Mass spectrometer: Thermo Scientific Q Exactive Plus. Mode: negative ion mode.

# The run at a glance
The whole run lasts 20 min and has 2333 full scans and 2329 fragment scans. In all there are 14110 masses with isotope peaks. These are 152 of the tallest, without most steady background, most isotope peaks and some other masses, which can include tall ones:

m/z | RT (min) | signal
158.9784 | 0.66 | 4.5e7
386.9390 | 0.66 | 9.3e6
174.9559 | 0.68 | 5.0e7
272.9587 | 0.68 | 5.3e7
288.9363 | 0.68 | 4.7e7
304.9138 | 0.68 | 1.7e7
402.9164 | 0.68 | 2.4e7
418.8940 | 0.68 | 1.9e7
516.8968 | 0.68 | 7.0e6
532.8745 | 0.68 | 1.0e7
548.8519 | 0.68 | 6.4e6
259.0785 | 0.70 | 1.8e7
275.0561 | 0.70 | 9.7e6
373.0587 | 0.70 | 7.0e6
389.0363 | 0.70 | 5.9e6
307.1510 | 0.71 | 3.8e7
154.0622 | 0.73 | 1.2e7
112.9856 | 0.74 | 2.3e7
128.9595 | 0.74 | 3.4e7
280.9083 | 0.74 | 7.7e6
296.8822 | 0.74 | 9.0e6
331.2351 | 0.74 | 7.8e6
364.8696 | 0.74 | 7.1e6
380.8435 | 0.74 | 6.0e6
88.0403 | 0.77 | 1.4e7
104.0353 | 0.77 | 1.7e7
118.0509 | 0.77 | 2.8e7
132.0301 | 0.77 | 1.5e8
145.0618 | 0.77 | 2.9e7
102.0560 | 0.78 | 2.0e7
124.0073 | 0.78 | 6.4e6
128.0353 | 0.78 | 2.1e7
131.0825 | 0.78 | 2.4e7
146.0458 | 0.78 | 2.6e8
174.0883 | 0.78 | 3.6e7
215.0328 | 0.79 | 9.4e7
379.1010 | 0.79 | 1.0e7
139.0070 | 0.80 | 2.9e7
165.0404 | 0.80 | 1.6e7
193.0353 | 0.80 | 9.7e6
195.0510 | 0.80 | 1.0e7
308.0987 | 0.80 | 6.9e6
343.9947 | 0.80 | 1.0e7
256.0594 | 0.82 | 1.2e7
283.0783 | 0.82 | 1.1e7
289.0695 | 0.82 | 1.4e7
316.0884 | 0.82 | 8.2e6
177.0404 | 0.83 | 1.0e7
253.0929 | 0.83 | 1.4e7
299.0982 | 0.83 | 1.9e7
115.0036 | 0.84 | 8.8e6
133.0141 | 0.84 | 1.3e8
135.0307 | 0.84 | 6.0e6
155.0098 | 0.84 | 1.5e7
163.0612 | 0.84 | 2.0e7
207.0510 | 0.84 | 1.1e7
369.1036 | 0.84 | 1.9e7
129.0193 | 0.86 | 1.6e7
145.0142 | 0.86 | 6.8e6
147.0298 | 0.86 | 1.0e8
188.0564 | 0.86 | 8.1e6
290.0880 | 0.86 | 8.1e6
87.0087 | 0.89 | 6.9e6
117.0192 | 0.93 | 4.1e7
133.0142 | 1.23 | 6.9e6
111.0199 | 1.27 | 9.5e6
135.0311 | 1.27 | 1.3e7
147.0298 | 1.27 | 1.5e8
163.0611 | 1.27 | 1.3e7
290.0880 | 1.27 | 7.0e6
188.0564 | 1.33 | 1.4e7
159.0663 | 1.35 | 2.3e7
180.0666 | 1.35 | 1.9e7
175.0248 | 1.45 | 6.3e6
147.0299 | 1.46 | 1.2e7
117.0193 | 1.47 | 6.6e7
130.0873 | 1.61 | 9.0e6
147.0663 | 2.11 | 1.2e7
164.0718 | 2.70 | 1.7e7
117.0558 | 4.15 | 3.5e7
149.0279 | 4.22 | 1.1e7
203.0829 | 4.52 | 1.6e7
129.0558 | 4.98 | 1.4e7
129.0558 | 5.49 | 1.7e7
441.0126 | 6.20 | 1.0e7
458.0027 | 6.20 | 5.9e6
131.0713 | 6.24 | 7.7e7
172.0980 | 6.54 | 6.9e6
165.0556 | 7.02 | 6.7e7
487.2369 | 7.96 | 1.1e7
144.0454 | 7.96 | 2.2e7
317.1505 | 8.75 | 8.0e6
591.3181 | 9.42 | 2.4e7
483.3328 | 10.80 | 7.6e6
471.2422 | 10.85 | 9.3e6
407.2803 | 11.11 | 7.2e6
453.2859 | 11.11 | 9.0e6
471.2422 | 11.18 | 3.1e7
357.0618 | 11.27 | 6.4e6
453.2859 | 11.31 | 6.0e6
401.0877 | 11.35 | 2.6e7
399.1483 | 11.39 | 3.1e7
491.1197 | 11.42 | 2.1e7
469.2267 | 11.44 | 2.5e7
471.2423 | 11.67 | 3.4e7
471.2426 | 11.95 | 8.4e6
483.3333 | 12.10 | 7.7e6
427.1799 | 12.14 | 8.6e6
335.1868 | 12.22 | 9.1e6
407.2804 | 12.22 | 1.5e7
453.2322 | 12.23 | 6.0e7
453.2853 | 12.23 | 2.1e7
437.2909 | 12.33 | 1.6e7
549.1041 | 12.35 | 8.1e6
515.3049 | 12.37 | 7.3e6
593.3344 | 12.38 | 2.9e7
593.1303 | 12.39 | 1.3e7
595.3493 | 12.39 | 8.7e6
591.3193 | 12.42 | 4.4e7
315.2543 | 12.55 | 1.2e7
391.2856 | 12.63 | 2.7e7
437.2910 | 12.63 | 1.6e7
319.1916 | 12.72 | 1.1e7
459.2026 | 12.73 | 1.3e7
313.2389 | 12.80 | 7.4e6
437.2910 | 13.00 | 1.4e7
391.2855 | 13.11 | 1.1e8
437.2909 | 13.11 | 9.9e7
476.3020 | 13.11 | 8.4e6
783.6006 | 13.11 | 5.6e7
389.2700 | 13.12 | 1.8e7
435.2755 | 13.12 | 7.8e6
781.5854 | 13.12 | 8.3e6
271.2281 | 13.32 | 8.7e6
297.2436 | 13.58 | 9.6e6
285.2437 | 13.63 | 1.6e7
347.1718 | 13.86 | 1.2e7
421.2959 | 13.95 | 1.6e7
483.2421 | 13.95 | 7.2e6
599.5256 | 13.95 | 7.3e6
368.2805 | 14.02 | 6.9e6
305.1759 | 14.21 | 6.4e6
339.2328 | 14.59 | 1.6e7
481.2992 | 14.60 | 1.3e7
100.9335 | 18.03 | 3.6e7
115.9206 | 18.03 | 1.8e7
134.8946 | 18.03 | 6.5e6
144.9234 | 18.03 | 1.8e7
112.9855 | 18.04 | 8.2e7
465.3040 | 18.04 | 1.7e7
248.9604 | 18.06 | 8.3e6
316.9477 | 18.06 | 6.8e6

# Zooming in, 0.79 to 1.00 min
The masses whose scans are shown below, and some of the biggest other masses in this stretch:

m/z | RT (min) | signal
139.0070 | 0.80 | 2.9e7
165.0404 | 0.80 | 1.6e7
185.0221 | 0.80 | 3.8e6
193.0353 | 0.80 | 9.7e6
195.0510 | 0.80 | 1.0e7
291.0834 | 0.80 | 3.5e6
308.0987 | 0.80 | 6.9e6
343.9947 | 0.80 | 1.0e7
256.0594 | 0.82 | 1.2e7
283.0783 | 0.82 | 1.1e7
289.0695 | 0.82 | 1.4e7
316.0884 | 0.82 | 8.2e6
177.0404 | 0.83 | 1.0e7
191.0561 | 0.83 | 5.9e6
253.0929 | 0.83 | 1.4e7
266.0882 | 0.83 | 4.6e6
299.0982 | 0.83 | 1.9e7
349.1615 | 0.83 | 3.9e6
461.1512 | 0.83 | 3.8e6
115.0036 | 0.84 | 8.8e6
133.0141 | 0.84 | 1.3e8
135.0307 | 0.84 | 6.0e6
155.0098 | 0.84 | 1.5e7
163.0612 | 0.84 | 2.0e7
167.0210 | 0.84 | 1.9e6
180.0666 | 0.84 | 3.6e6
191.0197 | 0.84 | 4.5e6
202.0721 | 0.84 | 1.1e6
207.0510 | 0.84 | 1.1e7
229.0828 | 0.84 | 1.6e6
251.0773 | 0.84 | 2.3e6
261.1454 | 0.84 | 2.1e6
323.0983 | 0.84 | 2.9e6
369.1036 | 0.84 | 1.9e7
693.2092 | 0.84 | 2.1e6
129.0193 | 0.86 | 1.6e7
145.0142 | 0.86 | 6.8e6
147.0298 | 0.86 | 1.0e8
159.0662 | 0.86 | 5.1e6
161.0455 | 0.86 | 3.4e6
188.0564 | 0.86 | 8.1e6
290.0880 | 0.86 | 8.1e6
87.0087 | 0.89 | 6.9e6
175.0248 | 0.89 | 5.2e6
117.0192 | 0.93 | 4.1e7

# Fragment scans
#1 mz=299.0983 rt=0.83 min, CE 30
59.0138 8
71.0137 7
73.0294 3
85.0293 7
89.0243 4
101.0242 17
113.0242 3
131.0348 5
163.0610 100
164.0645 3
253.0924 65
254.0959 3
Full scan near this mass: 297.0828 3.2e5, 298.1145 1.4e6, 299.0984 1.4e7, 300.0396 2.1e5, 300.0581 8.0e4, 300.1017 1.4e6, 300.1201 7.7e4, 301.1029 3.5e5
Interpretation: Composition C10H19O10-; not identified further. (p = 1.00).
Annotated peaks: 59.0138 = C2H3O2-; 71.0137 = C3H3O2-; 85.0293 = C4H5O2-; 89.0243 = C3H5O3-; 101.0242 = C4H5O3-; 131.0348 = C5H7O4-; 163.0610 = C6H11O5-; 253.0924 = C9H17O8- loss of CH2O2

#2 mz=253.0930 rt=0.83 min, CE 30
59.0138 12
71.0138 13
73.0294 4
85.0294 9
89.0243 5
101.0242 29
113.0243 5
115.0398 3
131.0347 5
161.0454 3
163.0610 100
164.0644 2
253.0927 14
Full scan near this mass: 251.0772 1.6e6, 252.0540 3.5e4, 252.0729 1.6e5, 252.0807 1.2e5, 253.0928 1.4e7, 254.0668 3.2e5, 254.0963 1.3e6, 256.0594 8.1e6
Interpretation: Comes out with scan 1, and the two masses fit one molecule, C9H18O8, as [M+HCOO]- there and [M-H]- here. That would make the ion C9H17O8-.
Annotated peaks: 59.0138 = C2H3O2-; 71.0138 = C3H3O2-; 73.0294 = C3H5O2-; 85.0294 = C4H5O2-; 89.0243 = C3H5O3-; 101.0242 = C4H5O3-; 113.0243 = C5H5O3-; 131.0347 = C5H7O4-; 163.0610 = C6H11O5- loss of C3H6O3; 253.0927 = C9H17O8- precursor

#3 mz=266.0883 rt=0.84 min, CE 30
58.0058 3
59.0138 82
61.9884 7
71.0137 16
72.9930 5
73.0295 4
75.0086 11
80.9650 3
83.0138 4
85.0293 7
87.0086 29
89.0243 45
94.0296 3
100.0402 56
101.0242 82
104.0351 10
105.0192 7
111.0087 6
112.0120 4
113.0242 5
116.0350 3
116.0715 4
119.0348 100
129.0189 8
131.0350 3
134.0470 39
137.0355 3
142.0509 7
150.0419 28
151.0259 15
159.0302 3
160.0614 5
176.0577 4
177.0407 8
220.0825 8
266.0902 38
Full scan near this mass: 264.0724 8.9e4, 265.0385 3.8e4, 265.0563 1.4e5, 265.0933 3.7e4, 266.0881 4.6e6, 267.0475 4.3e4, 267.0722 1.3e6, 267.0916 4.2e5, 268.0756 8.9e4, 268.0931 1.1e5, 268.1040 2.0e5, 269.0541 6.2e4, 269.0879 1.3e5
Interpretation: Formula C8H15NO6, ion [M+HCOO]-. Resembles N-acetylglucosamine (CC(O)=NC1C(O)OC(CO)C(O)C1O) but not peak for peak; possibly an isomer. Alternative with the same formula: N-Acetyl-D-Mannosamine (CC(O)=NC(C=O)C(O)C(O)C(O)CO). Compound class: Organic oxygen compounds > Organooxygen compounds.
Annotated peaks: 59.0138 = C2H3O2-; 71.0137 = C3H3O2-; 72.9930 = C2HO3-; 83.0138 = C4H3O2-; 89.0243 = C3H5O3-; 100.0402 = C4H6NO2-; 101.0242 = C4H5O3-; 119.0348 = C4H7O4-; 142.0509 = C6H8NO3-; 160.0614 = C6H10NO4-; 266.0902 = C9H16NO8- precursor

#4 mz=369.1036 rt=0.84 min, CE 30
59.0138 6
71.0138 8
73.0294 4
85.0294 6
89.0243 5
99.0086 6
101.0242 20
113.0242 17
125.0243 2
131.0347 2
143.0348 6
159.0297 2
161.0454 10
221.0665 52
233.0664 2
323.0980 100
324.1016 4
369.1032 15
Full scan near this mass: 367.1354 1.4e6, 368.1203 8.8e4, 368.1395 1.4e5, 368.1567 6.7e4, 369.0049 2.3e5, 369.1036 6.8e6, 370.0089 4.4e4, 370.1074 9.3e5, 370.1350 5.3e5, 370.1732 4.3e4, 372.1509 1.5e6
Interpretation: Composition C13H21O12-; not identified further. (p = 1.00).
Annotated peaks: 59.0138 = C2H3O2-; 71.0138 = C3H3O2-; 85.0294 = C4H5O2-; 89.0243 = C3H5O3-; 99.0086 = C4H3O3-; 101.0242 = C4H5O3-; 113.0242 = C5H5O3-; 143.0348 = C6H7O4-; 161.0454 = C6H9O5-; 221.0665 = C8H13O7-; 323.0980 = C12H19O10- loss of CH2O2; 369.1032 = C13H21O12- precursor

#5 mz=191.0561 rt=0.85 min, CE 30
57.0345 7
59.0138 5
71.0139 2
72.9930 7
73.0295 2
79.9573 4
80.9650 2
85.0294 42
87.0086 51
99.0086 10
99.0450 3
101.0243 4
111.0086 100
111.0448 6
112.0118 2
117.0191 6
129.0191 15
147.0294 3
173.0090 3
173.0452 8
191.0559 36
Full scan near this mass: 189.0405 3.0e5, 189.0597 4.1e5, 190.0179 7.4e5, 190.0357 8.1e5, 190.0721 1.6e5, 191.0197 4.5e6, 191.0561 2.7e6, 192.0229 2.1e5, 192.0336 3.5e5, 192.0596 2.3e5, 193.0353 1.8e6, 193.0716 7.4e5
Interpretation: Composition C7H11O6-; not identified further. (p = 1.00). Likely class: Organooxygen compounds.
Annotated peaks: 57.0345 = C3H5O-; 59.0138 = C2H3O2-; 72.9930 = C2HO3-; 85.0294 = C4H5O2-; 87.0086 = C3H3O3-; 99.0086 = C4H3O3- loss of C3H8O3; 111.0086 = C5H3O3-; 111.0448 = C6H7O2- loss of CH4O4; 117.0191 = C4H5O4- loss of C3H6O2; 129.0191 = C5H5O4- loss of C2H6O2; 173.0452 = C7H9O5- loss of H2O; 191.0559 = C7H11O6- precursor

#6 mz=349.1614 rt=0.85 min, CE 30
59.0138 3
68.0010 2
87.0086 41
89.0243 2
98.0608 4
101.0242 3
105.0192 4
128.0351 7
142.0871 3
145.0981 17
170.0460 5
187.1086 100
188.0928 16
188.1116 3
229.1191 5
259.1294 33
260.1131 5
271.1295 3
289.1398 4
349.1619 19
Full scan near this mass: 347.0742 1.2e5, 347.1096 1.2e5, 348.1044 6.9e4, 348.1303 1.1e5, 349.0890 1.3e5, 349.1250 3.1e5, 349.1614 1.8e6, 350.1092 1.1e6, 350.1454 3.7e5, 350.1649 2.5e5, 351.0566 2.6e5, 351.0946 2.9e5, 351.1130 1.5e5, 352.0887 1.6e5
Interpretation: Composition C14H25N2O8-; not identified further. (p = 0.99).
Annotated peaks: 87.0086 = C3H3O3-; 98.0608 = C5H8NO-; 128.0351 = C5H6NO3-; 145.0981 = C6H13N2O2-; 170.0460 = C7H8NO4-; 187.1086 = C8H15N2O3-; 188.0928 = C8H14NO4-; 229.1191 = C10H17N2O4-; 259.1294 = C11H19N2O5- loss of C3H6O3; 260.1131 = C11H18NO6- loss of C3H7NO2; 289.1398 = C12H21N2O6- loss of C2H4O2; 349.1619 = C14H25N2O8- precursor

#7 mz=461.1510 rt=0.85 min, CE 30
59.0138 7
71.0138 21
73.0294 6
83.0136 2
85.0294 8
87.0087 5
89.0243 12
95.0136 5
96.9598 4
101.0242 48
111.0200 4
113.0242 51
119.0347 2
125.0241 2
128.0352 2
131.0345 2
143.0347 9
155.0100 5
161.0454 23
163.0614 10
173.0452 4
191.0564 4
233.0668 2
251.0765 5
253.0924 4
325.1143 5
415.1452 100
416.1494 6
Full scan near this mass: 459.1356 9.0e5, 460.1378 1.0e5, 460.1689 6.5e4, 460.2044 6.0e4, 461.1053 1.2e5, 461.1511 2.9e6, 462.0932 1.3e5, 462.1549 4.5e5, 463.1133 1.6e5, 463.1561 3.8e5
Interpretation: Composition C16H29O15-; not identified further. (p = 0.99). Likely class: Glycerolipids.
Annotated peaks: 59.0138 = C2H3O2-; 71.0138 = C3H3O2-; 73.0294 = C3H5O2-; 85.0294 = C4H5O2-; 87.0087 = C3H3O3-; 89.0243 = C3H5O3-; 95.0136 = C5H3O2-; 101.0242 = C4H5O3-; 113.0242 = C5H5O3-; 143.0347 = C6H7O4-; 161.0454 = C6H9O5-; 163.0614 = C6H11O5-; 251.0765 = C9H15O8-; 325.1143 = C12H21O10-; 415.1452 = C15H27O13- loss of CH2O2

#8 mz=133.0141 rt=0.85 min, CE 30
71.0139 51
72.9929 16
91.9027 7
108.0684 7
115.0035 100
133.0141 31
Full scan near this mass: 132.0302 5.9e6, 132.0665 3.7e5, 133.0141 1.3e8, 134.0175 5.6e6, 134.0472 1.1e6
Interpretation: Composition C4H5O5-; not identified further. (p = 1.00).
Annotated peaks: 71.0139 = C3H3O2- loss of CH2O3; 72.9929 = C2HO3- loss of C2H4O2; 115.0035 = C4H3O4- loss of H2O; 133.0141 = C4H5O5- precursor

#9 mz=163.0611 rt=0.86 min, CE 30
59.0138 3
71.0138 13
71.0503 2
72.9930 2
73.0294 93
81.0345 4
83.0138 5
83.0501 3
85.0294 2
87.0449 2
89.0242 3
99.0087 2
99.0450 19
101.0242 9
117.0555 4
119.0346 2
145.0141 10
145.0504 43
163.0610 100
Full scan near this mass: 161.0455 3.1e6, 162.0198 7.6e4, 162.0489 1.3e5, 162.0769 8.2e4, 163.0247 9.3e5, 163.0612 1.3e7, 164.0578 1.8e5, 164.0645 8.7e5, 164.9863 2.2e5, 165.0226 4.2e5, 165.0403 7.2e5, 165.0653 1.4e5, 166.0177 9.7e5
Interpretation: Elutes with scan 1, which has this ion among its fragments, so it may be a piece broken off in the ion source. Without that clue: Composition C6H11O5-; not identified further. (p = 1.00).
Annotated peaks: 71.0138 = C3H3O2- loss of C3H8O3; 73.0294 = C3H5O2- loss of C3H6O3; 81.0345 = C5H5O-; 83.0138 = C4H3O2-; 99.0450 = C5H7O2- loss of CH2O2 + H2O; 101.0242 = C4H5O3- loss of C2H6O2; 117.0555 = C5H9O3- loss of CH2O2; 145.0504 = C6H9O4- loss of H2O; 163.0610 = C6H11O5- precursor

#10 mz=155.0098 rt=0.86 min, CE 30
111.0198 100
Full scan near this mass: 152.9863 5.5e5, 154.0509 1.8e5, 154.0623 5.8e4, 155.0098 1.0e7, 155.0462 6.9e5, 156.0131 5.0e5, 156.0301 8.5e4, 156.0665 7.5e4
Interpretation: Likely formula C5H4N2O4 ([M-H]-, ion C5H3N2O4-). (p = 0.99).
Annotated peaks: 111.0198 = C4H3N2O2- loss of CO2
Structure candidates for C5H4N2O4 [M-H]-, most likely first: Orotic acid, O=C(O)c1cc(O)nc(O)n1: 36%; none of these: 64%

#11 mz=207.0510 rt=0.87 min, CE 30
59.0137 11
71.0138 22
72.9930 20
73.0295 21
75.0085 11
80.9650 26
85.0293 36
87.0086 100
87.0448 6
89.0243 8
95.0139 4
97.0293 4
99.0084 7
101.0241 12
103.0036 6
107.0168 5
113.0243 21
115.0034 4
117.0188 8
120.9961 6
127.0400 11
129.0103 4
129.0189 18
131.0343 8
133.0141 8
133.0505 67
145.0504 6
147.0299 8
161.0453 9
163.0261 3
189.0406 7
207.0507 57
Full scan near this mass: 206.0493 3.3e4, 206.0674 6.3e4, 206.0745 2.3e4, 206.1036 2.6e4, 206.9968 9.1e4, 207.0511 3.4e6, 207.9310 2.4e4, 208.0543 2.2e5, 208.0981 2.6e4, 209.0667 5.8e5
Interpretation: Composition C7H11O7-; not identified further. (p = 1.00).
Annotated peaks: 59.0137 = C2H3O2-; 71.0138 = C3H3O2-; 72.9930 = C2HO3-; 73.0295 = C3H5O2-; 75.0085 = C2H3O3-; 85.0293 = C4H5O2-; 87.0086 = C3H3O3-; 87.0448 = C4H7O2-; 89.0243 = C3H5O3-; 99.0084 = C4H3O3-; 101.0241 = C4H5O3-; 103.0036 = C3H3O4-; 113.0243 = C5H5O3- loss of C2H6O4; 115.0034 = C4H3O4- loss of C3H8O3; 117.0188 = C4H5O4- loss of C3H6O3; 127.0400 = C6H7O3- loss of CH4O4; 129.0189 = C5H5O4- loss of C2H6O3; 131.0343 = C5H7O4- loss of C2H4O3; 133.0141 = C4H5O5- loss of C3H6O2; 133.0505 = C5H9O4- loss of C2H2O3; 145.0504 = C6H9O4- loss of CH2O3; 147.0299 = C5H7O5- loss of C2H4O2; 161.0453 = C6H9O5- loss of CH2O2; 189.0406 = C7H9O6- loss of H2O; 207.0507 = C7H11O7- precursor

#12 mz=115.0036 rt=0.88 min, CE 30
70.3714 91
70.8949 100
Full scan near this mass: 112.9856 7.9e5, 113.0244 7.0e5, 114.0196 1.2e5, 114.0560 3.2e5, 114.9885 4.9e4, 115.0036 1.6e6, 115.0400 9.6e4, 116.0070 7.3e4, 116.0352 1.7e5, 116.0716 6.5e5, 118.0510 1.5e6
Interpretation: Elutes with scan 8, whose fragments include this mass, so it may be a piece broken off in the ion source. Going by this scan only: Composition C4H3O4-; not identified further. Another ion of the same compound would help confirm this. Some main peaks are unassigned, so the spectrum may be mixed.

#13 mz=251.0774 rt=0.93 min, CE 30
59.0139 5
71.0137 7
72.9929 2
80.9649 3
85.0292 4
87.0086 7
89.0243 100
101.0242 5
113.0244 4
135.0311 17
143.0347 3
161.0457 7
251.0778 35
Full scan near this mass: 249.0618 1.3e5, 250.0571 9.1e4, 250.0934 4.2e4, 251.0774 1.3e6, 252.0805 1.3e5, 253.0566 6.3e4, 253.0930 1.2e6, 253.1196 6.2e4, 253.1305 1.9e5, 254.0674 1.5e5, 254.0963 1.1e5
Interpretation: Likely formula C9H16O8 ([M-H]-, ion C9H15O8-). (p = 0.91).
Annotated peaks: 59.0139 = C2H3O2-; 71.0137 = C3H3O2-; 87.0086 = C3H3O3-; 89.0243 = C3H5O3-; 101.0242 = C4H5O3-; 113.0244 = C5H5O3-; 161.0457 = C6H9O5- loss of C3H6O3; 251.0778 = C9H15O8- precursor

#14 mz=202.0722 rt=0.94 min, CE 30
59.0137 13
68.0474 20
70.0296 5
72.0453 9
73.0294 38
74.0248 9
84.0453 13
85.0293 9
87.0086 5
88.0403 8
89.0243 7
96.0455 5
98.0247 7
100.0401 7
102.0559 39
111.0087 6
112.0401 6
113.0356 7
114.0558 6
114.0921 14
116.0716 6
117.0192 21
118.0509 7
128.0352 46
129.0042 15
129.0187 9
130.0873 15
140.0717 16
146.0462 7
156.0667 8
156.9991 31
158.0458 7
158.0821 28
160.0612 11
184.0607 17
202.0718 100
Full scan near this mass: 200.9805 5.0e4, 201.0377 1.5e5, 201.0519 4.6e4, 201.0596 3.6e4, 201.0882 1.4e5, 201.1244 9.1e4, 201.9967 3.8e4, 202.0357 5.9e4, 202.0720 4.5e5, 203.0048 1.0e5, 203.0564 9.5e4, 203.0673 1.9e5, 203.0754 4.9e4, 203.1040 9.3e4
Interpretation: Composition C8H12NO5-; not identified further. (p = 1.00).
Annotated peaks: 59.0137 = C2H3O2-; 70.0296 = C3H4NO-; 72.0453 = C3H6NO-; 73.0294 = C3H5O2-; 74.0248 = C2H4NO2-; 84.0453 = C4H6NO-; 85.0293 = C4H5O2-; 87.0086 = C3H3O3-; 88.0403 = C3H6NO2-; 89.0243 = C3H5O3-; 96.0455 = C5H6NO-; 98.0247 = C4H4NO2-; 100.0401 = C4H6NO2-; 102.0559 = C4H8NO2-; 111.0087 = C5H3O3- loss of C3H9NO2; 112.0401 = C5H6NO2- loss of C3H6O3; 114.0558 = C5H8NO2- loss of C3H4O3; 114.0921 = C6H12NO- loss of C2O4; 116.0716 = C5H10NO2- loss of C3H2O3; 117.0192 = C4H5O4- loss of C4H7NO; 118.0509 = C4H8NO3- loss of C4H4O2; 128.0352 = C5H6NO3- loss of C3H6O2; 129.0187 = C5H5O4- loss of C3H7NO; 130.0873 = C6H12NO2- loss of C2O3; 140.0717 = C7H10NO2- loss of CH2O3; 146.0462 = C5H8NO4- loss of C3H4O; 156.0667 = C7H10NO3- loss of CH2O2; 158.0458 = C6H8NO4- loss of C2H4O; 158.0821 = C7H12NO3- loss of CO2; 160.0612 = C6H10NO4- loss of C2H2O; 184.0607 = C8H10NO4- loss of H2O; 202.0718 = C8H12NO5- precursor

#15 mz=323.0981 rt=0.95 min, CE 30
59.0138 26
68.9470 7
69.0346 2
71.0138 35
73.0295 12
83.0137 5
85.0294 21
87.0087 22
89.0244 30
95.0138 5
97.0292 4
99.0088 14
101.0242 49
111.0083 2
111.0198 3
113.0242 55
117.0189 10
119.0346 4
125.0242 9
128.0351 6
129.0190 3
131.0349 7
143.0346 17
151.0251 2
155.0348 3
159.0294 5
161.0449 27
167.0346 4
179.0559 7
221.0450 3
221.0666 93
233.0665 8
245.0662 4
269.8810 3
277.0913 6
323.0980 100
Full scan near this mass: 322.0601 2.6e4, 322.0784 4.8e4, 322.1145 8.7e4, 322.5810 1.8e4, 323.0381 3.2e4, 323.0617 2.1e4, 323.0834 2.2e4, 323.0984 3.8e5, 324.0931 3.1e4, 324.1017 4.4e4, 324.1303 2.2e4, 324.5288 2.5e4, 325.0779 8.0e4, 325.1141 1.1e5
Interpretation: Appears at about the same time as scan 4, whose fragments include this mass, so it may be a piece formed before the scan. From this scan alone: Composition C12H19O10-; not identified further. (p = 1.00).
Annotated peaks: 59.0138 = C2H3O2-; 71.0138 = C3H3O2-; 73.0295 = C3H5O2-; 83.0137 = C4H3O2-; 85.0294 = C4H5O2-; 87.0087 = C3H3O3-; 89.0244 = C3H5O3-; 95.0138 = C5H3O2-; 99.0088 = C4H3O3-; 101.0242 = C4H5O3-; 113.0242 = C5H5O3-; 117.0189 = C4H5O4-; 119.0346 = C4H7O4-; 125.0242 = C6H5O3-; 131.0349 = C5H7O4-; 143.0346 = C6H7O4-; 159.0294 = C6H7O5-; 161.0449 = C6H9O5-; 167.0346 = C8H7O4-; 179.0559 = C6H11O6-; 221.0666 = C8H13O7-; 233.0665 = C9H13O7- loss of C3H6O3; 323.0980 = C12H19O10- precursor

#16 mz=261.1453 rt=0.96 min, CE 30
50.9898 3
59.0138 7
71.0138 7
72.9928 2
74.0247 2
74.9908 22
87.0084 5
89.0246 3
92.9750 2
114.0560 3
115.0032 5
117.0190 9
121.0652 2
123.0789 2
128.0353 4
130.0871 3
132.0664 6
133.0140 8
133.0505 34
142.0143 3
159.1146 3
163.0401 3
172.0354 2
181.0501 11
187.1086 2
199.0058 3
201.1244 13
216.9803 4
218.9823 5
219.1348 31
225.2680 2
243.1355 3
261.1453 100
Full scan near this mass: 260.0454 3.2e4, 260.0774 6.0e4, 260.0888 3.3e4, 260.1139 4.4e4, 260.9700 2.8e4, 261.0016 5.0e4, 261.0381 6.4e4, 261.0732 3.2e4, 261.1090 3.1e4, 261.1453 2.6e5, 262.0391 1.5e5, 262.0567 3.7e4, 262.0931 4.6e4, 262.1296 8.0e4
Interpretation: Best ion formula, uncertain: C11H21N2O5-. (p = 0.68) The spectrum may be mixed.
Annotated peaks: 59.0138 = C2H3O2-; 71.0138 = C3H3O2-; 72.9928 = C2HO3-; 74.0247 = C2H4NO2-; 87.0084 = C3H3O3-; 89.0246 = C3H5O3-; 114.0560 = C5H8NO2-; 115.0032 = C4H3O4-; 117.0190 = C4H5O4-; 121.0652 = C8H9O-; 128.0353 = C5H6NO3-; 130.0871 = C6H12NO2-; 132.0664 = C5H10NO3-; 133.0140 = C4H5O5-; 133.0505 = C5H9O4-; 142.0143 = C5H4NO4-; 159.1146 = C7H15N2O2-; 187.1086 = C8H15N2O3- loss of C3H6O2; 201.1244 = C9H17N2O3- loss of C2H4O2; 219.1348 = C9H19N2O4- loss of C2H2O; 243.1355 = C11H19N2O4- loss of H2O; 261.1453 = C11H21N2O5- precursor

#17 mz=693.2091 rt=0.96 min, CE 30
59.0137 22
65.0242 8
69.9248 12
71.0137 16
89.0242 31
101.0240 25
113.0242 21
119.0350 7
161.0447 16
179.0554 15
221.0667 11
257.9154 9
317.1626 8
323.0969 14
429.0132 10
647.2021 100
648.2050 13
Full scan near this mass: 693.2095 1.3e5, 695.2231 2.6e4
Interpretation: Composition C25H41O22-; not identified further. (p = 0.96).
Annotated peaks: 59.0137 = C2H3O2-; 65.0242 = CH5O3-; 71.0137 = C3H3O2-; 89.0242 = C3H5O3-; 101.0240 = C4H5O3-; 113.0242 = C5H5O3-; 119.0350 = C4H7O4-; 161.0447 = C6H9O5-; 179.0554 = C6H11O6-; 221.0667 = C8H13O7-; 323.0969 = C12H19O10-; 647.2021 = C24H39O20- loss of CH2O2

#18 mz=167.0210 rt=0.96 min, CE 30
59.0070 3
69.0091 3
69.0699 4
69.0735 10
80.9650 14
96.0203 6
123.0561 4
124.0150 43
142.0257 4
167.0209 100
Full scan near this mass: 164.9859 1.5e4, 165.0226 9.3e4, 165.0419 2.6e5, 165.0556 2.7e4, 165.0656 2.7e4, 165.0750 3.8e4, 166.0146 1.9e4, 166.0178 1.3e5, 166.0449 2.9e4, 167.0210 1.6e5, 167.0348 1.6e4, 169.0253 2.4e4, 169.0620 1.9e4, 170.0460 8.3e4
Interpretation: Likely formula C5H4N4O3 ([M-H]-, ion C5H3N4O3-). (p = 0.95).
Annotated peaks: 69.0091 = C2HN2O- loss of C3H2N2O2; 96.0203 = C3H2N3O- loss of C2HNO2; 124.0150 = C4H2N3O2- loss of HNCO; 167.0209 = C5H3N4O3- precursor
Structure candidates for C5H4N4O3 [M-H]-, most likely first: Uric acid, O=c1[nH]c(=O)c2[nH]c(O)nc2[nH]1: 24%; 7-oxido-3,7-dihydropurin-7-ium-2,6-dione, O=c1[nH]c2c(c(=O)[nH]1)[NH+]([O-])C=N2: 5%; none of these: 71%

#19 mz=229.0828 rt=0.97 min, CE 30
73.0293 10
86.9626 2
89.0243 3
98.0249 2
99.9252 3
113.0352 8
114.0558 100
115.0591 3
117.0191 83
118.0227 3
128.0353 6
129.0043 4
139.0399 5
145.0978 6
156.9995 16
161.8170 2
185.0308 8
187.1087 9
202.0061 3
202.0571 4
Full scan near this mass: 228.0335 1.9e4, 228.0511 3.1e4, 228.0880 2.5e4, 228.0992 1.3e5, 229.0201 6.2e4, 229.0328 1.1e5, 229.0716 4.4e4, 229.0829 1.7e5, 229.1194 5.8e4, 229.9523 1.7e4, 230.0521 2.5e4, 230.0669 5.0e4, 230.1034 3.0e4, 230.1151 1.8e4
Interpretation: Likely formula C9H14N2O5 ([M-H]-, ion C9H13N2O5-). (p = 0.92). Likely class: Carboxylic acids and derivatives.
Annotated peaks: 73.0293 = C3H5O2-; 113.0352 = C4H5N2O2-; 114.0558 = C5H8NO2-; 117.0191 = C4H5O4-; 128.0353 = C5H6NO3-; 139.0399 = C7H7O3- loss of C2H6N2O2; 145.0978 = C6H13N2O2- loss of C3O3
Structure candidates for C9H14N2O5 [M-H]-, most likely first: Aspartyl-proline, NC(CC(=O)O)C(=O)N1CCCC1C(=O)O: 48%; none of these: 52%

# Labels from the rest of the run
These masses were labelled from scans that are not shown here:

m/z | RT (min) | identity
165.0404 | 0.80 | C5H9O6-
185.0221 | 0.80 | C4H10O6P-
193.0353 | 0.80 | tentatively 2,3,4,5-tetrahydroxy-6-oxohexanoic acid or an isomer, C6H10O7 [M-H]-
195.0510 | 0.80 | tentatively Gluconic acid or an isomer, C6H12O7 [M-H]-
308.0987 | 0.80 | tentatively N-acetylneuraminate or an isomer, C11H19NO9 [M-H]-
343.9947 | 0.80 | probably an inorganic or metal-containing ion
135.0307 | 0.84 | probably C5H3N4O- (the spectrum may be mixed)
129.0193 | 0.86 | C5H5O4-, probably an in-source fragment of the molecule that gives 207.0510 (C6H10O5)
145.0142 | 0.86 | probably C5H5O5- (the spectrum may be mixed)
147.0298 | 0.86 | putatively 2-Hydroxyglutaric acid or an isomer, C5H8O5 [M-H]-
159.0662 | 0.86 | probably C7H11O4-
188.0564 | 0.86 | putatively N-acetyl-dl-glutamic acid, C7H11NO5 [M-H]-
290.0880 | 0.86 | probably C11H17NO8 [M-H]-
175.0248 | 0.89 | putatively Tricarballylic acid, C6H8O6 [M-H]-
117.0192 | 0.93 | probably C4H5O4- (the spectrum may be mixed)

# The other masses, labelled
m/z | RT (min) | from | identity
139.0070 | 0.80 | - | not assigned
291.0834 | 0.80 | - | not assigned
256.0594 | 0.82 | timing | probably [M+Cl]- of the molecule that gives 266.0882 (tentatively N-acetylglucosamine or an isomer)
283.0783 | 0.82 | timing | probably [M+NO3]- of the molecule that gives 266.0882 (tentatively N-acetylglucosamine or an isomer)
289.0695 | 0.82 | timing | probably [M+Cl]- of the molecule that gives 299.0982 (C9H18O8)
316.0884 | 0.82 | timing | probably [M+NO3]- of the molecule that gives 299.0982 (C9H18O8)
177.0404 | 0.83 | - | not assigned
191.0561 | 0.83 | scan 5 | C7H11O6-
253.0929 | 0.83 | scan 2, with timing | probably [M-H]- of the molecule that gives 299.0982 (C9H18O8)
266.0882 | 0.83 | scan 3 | tentatively N-acetylglucosamine or an isomer, C8H15NO6 [M+HCOO]-
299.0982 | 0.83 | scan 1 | C10H19O10-, which with 253.0929, 289.0695, 316.0884 and 163.0612 fits [M+HCOO]- of C9H18O8
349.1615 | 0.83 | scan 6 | C14H25N2O8-
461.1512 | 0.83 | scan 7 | C16H29O15-
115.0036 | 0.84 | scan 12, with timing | C4H3O4-, probably an in-source fragment of the molecule that gives 133.0141 (C4H5O5-)
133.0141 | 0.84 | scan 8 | C4H5O5-
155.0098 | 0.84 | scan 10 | probably C5H4N2O4 [M-H]-
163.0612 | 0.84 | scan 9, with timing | C6H11O5-, probably an in-source fragment of the molecule that gives 299.0982 (C9H18O8)
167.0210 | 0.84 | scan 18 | probably C5H4N4O3 [M-H]-
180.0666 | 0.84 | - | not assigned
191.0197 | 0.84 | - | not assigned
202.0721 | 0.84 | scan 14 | C8H12NO5-
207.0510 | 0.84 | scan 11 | C7H11O7-, which with 161.0455 and 129.0193 fits [M+HCOO]- of C6H10O5
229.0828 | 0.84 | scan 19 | probably C9H14N2O5 [M-H]-
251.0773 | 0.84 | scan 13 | probably C9H16O8 [M-H]-
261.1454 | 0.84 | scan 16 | tentatively C11H21N2O5- (the spectrum may be mixed)
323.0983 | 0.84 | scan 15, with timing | C12H19O10-, probably an in-source fragment of the molecule that gives 369.1036 (C13H21O12-)
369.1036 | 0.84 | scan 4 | C13H21O12-
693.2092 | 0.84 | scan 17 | C25H41O22-
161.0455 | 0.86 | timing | probably [M-H]- of the molecule that gives 207.0510 (C6H10O5)
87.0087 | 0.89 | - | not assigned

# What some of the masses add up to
- At 0.83 min, 3 masses probably come from one molecule, tentatively N-acetylglucosamine or an isomer (C8H15NO6): 266.0882 [M+HCOO]-, 256.0594 [M+Cl]- and 283.0783 [M+NO3]-.
- At 0.83 min, 5 masses probably come from one molecule, C9H18O8: 299.0982 [M+HCOO]-, 253.0929 [M-H]-, 289.0695 [M+Cl]-, 316.0884 [M+NO3]- and 163.0612 fragment.
- At 0.84 min, 3 masses probably come from one molecule, C6H10O5: 207.0510 [M+HCOO]-, 161.0455 [M-H]- and 129.0193 fragment.